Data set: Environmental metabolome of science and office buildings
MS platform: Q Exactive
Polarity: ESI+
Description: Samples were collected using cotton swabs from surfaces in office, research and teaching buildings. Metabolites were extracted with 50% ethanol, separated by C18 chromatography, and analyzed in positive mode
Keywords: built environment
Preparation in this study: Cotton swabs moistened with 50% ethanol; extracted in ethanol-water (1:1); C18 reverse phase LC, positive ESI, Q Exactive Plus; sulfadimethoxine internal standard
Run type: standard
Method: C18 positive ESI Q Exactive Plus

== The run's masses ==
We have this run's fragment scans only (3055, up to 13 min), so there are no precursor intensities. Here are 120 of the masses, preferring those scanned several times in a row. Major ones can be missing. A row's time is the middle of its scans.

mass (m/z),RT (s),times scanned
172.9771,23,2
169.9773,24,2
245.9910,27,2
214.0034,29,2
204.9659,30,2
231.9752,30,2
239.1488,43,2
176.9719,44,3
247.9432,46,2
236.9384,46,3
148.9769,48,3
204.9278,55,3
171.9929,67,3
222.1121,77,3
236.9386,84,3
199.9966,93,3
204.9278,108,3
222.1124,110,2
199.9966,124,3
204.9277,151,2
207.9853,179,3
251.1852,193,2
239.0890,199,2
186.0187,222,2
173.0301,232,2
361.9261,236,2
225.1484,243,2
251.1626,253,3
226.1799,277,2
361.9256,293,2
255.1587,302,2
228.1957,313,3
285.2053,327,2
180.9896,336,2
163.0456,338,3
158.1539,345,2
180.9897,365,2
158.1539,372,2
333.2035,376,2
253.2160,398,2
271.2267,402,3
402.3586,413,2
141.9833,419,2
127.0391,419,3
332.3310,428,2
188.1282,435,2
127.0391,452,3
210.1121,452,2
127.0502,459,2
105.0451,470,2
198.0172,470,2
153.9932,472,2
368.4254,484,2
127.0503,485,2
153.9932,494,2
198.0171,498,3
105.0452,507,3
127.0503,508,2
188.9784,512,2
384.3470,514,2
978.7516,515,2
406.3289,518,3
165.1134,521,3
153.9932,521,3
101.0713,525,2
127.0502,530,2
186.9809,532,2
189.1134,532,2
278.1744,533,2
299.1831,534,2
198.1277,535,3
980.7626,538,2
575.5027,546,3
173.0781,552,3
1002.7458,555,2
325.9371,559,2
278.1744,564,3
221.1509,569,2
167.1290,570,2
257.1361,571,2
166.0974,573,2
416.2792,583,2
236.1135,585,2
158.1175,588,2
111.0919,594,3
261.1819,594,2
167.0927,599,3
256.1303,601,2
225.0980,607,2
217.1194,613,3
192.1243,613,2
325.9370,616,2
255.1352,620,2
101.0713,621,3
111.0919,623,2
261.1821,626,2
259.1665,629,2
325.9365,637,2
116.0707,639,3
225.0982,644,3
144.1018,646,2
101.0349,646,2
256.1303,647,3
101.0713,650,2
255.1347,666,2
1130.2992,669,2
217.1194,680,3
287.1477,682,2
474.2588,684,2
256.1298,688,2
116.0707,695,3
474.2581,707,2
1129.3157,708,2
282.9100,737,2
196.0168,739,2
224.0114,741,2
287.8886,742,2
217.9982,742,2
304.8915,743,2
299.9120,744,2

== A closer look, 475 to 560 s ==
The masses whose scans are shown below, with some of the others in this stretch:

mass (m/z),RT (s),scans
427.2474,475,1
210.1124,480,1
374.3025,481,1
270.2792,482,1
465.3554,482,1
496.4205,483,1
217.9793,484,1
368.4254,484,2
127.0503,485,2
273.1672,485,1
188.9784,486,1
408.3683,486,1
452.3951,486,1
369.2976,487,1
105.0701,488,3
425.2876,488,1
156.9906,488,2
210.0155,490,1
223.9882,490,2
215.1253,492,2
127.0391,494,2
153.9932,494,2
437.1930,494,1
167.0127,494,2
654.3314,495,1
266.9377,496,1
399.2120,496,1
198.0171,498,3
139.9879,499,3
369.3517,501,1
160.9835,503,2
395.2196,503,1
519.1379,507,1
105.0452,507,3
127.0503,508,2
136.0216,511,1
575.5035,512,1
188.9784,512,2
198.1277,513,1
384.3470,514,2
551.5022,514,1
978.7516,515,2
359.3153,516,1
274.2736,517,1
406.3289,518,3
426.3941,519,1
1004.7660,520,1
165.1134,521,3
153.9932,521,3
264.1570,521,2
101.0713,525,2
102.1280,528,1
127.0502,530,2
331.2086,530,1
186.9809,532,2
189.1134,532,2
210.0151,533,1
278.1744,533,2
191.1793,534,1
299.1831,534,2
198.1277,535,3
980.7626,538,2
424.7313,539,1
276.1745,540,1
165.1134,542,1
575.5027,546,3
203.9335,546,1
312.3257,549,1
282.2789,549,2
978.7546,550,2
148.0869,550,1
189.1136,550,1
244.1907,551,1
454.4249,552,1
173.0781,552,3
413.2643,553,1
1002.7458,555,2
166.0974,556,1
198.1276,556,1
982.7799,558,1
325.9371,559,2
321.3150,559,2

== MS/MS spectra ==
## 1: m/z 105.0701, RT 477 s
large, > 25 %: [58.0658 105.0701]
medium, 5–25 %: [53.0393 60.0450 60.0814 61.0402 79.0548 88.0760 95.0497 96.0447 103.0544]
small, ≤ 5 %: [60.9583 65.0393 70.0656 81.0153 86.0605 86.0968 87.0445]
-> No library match. No formula scored well. By mass alone: 103.0544 C8H7+, 79.0548 C6H7+, 65.0393 C5H5+, 53.0393 C4H5+.

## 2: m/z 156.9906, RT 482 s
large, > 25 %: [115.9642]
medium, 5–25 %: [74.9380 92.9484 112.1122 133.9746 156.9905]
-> Reads as inorganic or metal-containing ion. Confidence 0.80.

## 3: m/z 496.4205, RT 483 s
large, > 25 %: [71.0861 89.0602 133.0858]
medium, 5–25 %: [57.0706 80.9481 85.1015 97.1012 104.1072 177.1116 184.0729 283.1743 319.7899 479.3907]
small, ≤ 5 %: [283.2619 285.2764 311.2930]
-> Fragment formulas: 97.1012 C7H13+, 85.1015 C6H13+, 71.0861 C5H11+, 57.0706 C4H9+. Tentatively 3,6,9,12,15,18-Hexaoxadotriacontan-1-ol, CCCCCCCCCCCCCCOCCOCCOCCOCCOCCOCCO or a related isomer (C26H54O7, [M+NH4]+). Confidence 0.56. Likely class: Organooxygen compounds.

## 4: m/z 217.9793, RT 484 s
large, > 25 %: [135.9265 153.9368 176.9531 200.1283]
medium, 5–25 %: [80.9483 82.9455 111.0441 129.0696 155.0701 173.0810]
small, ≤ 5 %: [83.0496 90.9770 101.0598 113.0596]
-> Reads as inorganic or metal-containing ion. This scan alone may not settle the call. Confidence 0.78.

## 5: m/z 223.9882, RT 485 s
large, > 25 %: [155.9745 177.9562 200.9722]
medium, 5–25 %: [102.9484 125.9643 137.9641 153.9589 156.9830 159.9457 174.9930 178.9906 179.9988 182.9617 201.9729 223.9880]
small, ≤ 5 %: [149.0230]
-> Reads as inorganic or metal-containing ion. Confidence 0.80.

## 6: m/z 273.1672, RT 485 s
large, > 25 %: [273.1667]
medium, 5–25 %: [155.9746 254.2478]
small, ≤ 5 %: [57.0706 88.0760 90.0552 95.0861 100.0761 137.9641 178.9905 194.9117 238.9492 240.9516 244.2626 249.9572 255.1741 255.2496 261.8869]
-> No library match. No formula scored well. By mass alone: 100.0761 C5H10NO+, 95.0861 C7H11+, 88.0760 C4H10NO+, 57.0706 C4H9+.

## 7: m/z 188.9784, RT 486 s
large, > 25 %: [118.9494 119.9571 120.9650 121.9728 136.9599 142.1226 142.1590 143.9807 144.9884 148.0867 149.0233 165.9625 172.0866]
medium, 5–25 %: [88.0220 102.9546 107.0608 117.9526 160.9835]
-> Reads as inorganic or metal-containing ion. Confidence 0.80.

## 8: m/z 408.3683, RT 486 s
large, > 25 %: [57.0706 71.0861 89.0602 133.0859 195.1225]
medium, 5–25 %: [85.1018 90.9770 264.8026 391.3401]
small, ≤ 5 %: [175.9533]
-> Tentatively 2-[2-[2-(2-tetradecoxyethoxy)ethoxy]ethoxy]ethanol, CCCCCCCCCCCCCCOCCOCCOCCOCCO or a related isomer (C22H46O5, [M+NH4]+). Confidence 0.68. Likely class: Organooxygen compounds.

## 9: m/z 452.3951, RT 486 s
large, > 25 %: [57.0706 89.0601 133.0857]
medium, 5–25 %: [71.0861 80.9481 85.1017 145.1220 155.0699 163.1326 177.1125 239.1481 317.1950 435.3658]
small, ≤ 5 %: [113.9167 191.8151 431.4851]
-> Peaks explained: 71.0861 C5H11+, 57.0706 C4H9+. Tentatively CCCCCCCCCCCCCCOCCOCCOCCOCCOCCO or a related isomer (C24H50O6, [M+NH4]+). Confidence 0.64. Likely class: Organooxygen compounds.

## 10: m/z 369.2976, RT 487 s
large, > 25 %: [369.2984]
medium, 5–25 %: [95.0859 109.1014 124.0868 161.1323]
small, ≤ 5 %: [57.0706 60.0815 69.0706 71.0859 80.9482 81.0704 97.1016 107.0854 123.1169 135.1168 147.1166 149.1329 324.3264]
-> Tentatively 2-[2-(2-tetradecoxyethoxy)ethoxy]ethanol, CCCCCCCCCCCCCCOCCOCCOCCO or a related isomer (C20H42O4, [M+Na]+). Confidence 0.55. Likely class: Organooxygen compounds. Another ion of the same compound would help confirm this.

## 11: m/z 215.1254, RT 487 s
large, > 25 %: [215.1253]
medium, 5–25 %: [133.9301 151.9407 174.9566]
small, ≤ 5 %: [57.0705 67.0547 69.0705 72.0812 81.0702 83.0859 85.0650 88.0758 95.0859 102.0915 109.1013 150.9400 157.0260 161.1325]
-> Ion formula probably C9H20NaO4+. The call may need more than this one scan.

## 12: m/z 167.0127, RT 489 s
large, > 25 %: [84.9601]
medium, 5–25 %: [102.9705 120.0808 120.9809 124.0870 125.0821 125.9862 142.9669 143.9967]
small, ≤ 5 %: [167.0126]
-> Reads as calcium adduct ion (CaC5H7N2O2+). Confidence 0.86.

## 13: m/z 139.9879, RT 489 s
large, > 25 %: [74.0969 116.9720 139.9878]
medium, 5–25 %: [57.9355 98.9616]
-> Reads as inorganic or metal-containing ion. This scan alone may not settle the call. Confidence 0.78.

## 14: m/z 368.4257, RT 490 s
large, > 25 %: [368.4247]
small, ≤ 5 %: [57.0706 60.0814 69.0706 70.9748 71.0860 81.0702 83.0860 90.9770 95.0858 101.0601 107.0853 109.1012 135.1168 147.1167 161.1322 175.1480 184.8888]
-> Ion formula probably C25H54N+. This scan alone may not settle the call.

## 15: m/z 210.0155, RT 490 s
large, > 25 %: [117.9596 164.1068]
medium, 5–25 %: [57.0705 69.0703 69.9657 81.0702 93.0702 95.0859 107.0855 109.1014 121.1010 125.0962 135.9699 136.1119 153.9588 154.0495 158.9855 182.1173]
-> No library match. No formula scored well. By mass alone: 57.0705 C4H9+.

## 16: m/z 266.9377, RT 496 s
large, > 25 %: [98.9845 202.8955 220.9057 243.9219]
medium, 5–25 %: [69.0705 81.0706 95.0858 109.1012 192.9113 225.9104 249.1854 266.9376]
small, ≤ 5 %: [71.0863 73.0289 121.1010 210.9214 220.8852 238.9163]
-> Reads as inorganic or metal-containing ion. This scan alone may not settle the call. Confidence 0.78.

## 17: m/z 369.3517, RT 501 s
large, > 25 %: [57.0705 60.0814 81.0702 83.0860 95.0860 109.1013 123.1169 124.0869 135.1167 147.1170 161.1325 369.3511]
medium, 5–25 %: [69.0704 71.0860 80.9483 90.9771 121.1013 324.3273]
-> Assigned product ions: 147.1170 C11H15+, 109.1013 C8H13+. The ion is C27H45+. Confidence 1.00.
Candidates, with the chance of each: Cholestan-3-One, CC(C)CCCC(C)C1CCC2C3CCC4CC(=O)CCC4(C)C3CCC12C as [M+H-H2O]+, p=18%; 5-beta-cholestan-3-beta,6-beta-diol, CC(C)CCCC(C)C1CCC2C3CC(O)C4CC(O)CCC4(C)C3CCC12C as [M+H-2H2O]+, p=7%; 5beta-cholestane-3alpha,7alpha-diol, CC(C)CCCC(C)C1CCC2C3C(O)CC4CC(O)CCC4(C)C3CCC12C as [M+H-2H2O]+, p=6%; 5alpha-Hydroxycholesterol, CC(C)CCCC(C)C1CCC2C3CCC4(O)CC(O)CCC4(C)C3CCC12C as [M+H-2H2O]+, p=6%; CC(C)CCCC(C)C1CCC2C3CCC4CC(O)CC(O)C4(C)C3CCC12C as [M+H-2H2O]+, p=5%; other, p=58%

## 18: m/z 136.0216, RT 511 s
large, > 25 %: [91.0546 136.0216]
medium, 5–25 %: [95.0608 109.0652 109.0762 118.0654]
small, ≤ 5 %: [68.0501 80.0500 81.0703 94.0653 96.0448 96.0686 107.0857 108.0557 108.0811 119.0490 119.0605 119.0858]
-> Ion formula probably C7H6NS+. The call may need more than this one scan.

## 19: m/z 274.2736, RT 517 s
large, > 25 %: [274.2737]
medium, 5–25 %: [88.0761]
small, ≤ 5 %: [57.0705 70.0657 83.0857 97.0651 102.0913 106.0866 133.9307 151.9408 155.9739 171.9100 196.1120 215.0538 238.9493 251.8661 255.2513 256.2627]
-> Peaks explained: 106.0866 C4H12NO2+, 97.0651 C6H9O+, 88.0761 C4H10NO+. Tentatively Lauryldiethanolamine, CCCCCCCCCCCCN(CCO)CCO or a related isomer (C16H35NO2, [M+H]+).

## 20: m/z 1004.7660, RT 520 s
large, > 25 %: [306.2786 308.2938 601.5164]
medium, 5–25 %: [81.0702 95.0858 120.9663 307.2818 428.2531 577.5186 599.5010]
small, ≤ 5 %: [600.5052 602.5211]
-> Assigned ions: 306.2786 C20H36NO+, 95.0858 C7H11+, 81.0702 C6H9+. C59H107NO9P+; most likely C59H106NO9P as [M+H]+. No structure assigned. Confidence 0.90.

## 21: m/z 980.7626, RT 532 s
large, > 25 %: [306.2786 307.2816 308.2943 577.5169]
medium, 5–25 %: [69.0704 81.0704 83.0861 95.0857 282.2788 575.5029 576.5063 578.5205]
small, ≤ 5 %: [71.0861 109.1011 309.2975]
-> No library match. No formula scored well. By mass alone: 95.0857 C7H11+, 83.0861 C6H11+, 81.0704 C6H9+, 69.0704 C5H9+.

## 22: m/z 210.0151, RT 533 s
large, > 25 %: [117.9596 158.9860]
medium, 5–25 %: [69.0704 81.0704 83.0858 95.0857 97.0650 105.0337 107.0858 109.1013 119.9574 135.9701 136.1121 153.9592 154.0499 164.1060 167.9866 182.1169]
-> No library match. No formula scored well.

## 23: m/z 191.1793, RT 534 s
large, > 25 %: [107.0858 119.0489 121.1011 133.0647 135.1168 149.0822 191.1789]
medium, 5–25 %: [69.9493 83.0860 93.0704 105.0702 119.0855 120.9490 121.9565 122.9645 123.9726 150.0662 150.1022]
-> Assigned ions: 135.1168 C10H15+, 121.1011 C9H13+, 107.0858 C8H11+, 105.0702 C8H9+, 93.0704 C7H9+, 83.0860 C6H11+. The ion is C14H23+.

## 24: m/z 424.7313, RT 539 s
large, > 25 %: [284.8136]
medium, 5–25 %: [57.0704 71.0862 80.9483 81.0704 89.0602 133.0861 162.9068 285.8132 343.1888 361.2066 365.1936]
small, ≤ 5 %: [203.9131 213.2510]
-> Reads as inorganic or metal-containing ion. Confidence 0.80.

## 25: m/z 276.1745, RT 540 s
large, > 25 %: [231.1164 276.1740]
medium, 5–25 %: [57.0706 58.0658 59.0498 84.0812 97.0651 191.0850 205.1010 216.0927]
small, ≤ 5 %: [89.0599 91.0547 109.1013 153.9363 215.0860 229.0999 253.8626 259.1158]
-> [M+H]+ of C20H21N, probably cyclobenzaprine, CN(C)CCC=C1c2ccccc2C=Cc2ccccc21. Confidence 0.70. Likely class: Dibenzocycloheptenes.
Candidates for C20H21N [M+H]+, with the chance of each: cyclobenzaprine, CN(C)CCC=C1c2ccccc2C=Cc2ccccc21, p=70%; other, p=30%

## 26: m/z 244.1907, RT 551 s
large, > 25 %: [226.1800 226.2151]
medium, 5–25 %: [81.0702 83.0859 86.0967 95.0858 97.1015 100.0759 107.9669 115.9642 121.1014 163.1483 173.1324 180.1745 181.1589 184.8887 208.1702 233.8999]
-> Peaks explained: 226.1800 C13H24NO2+, 180.1745 C12H22N+. C13H26NO3+; most likely C13H25NO3 as [M+H]+. No structure assigned. Confidence 0.82.
Candidates for C13H25NO3 [M+H]+, with the chance of each: CN(C)C(=O)CCCCCCCCCC(=O)O (in silico), p=9%; N-Undecanoylglycine, CCCCCCCCCCC(=O)NCC(=O)O, p=4%; 12-formamidododecanoic acid, O=CNCCCCCCCCCCCC(=O)O, p=4%; 12-(methylamino)-12-oxododecanoic acid, CNC(=O)CCCCCCCCCCC(=O)O, p=3%; other, p=80%

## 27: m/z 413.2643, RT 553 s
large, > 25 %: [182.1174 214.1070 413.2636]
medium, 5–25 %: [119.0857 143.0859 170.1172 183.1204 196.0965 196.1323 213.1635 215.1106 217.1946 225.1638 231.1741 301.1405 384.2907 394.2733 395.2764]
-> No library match. Tentative formulas, best first: C21H37N2O6+, score 0.32. By mass alone: 143.0859 C11H11+, 119.0857 C9H11+.

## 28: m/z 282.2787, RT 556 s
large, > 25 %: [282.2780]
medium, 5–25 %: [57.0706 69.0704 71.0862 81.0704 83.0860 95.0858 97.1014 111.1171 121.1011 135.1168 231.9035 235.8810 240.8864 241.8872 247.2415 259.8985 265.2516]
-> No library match. Tentative formulas, best first: C18H36NO+, score 0.52. The first would be C18H35NO as [M+H]+. If C18H36NO+: assigned ions: 97.1014 C7H13+, 83.0860 C6H11+, 69.0704 C5H9+. Losses from the precursor: H2O + NH3 to 247.2415.

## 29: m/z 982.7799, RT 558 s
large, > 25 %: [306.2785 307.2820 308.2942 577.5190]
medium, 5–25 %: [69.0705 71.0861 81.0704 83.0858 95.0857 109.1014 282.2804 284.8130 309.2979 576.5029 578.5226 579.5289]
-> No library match. No formula scored well. By mass alone: 109.1014 C8H13+, 95.0857 C7H11+, 83.0858 C6H11+, 81.0704 C6H9+, 71.0861 C5H11+.

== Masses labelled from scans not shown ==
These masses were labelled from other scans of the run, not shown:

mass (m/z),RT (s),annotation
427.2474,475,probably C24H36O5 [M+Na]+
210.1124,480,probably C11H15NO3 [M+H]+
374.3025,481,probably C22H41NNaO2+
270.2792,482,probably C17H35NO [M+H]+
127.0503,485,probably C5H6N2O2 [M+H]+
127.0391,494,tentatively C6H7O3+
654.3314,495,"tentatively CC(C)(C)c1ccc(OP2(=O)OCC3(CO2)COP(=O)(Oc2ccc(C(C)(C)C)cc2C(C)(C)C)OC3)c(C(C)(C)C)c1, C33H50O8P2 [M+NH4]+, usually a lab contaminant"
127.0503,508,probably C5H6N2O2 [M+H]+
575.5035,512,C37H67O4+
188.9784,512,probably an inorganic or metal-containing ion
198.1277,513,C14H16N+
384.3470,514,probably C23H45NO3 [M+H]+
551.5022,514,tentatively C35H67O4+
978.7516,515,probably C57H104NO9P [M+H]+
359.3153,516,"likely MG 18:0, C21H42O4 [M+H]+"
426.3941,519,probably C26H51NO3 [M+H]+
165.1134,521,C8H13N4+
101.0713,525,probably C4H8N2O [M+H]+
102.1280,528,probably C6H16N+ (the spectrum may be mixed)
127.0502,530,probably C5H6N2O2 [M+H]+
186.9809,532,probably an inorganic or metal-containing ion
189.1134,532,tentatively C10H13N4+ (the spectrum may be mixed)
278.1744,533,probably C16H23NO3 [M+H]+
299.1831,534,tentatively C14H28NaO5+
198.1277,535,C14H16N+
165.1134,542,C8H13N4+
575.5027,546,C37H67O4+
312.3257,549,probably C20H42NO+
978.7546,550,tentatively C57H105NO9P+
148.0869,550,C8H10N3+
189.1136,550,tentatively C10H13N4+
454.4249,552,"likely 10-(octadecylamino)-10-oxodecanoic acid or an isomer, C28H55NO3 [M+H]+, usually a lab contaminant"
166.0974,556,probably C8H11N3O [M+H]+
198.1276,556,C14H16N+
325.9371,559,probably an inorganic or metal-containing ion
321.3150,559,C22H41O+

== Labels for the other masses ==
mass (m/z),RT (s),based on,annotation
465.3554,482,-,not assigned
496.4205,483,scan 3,"tentatively 3,6,9,12,15,18-Hexaoxadotriacontan-1-ol or an isomer, C26H54O7 [M+NH4]+, usually a lab contaminant"
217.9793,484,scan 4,probably an inorganic or metal-containing ion
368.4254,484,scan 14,tentatively C25H54N+
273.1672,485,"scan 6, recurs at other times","not assigned (perhaps background, or a peak's tail)"
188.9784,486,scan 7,probably an inorganic or metal-containing ion
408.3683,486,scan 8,"tentatively 2-[2-[2-(2-tetradecoxyethoxy)ethoxy]ethoxy]ethanol or an isomer, C22H46O5 [M+NH4]+, usually a lab contaminant"
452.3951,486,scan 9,"tentatively CCCCCCCCCCCCCCOCCOCCOCCOCCOCCO or an isomer, C24H50O6 [M+NH4]+, usually a lab contaminant"
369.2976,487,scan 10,"tentatively 2-[2-(2-tetradecoxyethoxy)ethoxy]ethanol or an isomer, C20H42O4 [M+Na]+, usually a lab contaminant"
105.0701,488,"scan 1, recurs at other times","not assigned (perhaps background, or a peak's tail)"
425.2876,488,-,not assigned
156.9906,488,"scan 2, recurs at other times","probably an inorganic or metal-containing ion (perhaps background, or a peak's tail)"
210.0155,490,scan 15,not assigned
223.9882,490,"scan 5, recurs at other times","probably an inorganic or metal-containing ion (perhaps background, or a peak's tail)"
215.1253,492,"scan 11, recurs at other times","tentatively C9H20NaO4+ (perhaps background, or a peak's tail)"
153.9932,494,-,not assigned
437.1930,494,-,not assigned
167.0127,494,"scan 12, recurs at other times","probably a calcium adduct ion (perhaps background, or a peak's tail)"
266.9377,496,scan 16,probably an inorganic or metal-containing ion
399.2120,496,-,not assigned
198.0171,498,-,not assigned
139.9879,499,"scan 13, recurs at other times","probably an inorganic or metal-containing ion (perhaps background, or a peak's tail)"
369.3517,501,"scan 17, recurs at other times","C27H45+ (perhaps background, or a peak's tail)"
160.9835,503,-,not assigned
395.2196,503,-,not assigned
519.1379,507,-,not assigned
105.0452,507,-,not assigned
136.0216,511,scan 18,tentatively C7H6NS+
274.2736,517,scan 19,"tentatively Lauryldiethanolamine or an isomer, C16H35NO2 [M+H]+, usually a lab contaminant"
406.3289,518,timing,probably [M+Na]+ of the molecule that gives 384.3470 (C23H45NO3)
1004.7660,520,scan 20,probably C59H106NO9P [M+H]+
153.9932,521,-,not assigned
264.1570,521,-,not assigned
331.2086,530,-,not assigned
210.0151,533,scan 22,not assigned
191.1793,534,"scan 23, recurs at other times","probably C14H23+ (perhaps background, or a peak's tail)"
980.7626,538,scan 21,not assigned
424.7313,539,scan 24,probably an inorganic or metal-containing ion
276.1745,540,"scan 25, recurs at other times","likely cyclobenzaprine, C20H21N [M+H]+ (perhaps background, or a peak's tail)"
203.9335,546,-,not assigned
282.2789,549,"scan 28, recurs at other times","not assigned (perhaps background, or a peak's tail)"
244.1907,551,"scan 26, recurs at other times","probably C13H25NO3 [M+H]+ (perhaps background, or a peak's tail)"
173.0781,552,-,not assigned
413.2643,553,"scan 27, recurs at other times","not assigned (perhaps background, or a peak's tail)"
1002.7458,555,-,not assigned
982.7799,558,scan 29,not assigned

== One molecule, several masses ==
- At 514 s, 2 masses probably come from one molecule, C23H45NO3: 384.3470 [M+H]+ and 406.3289 [M+Na]+.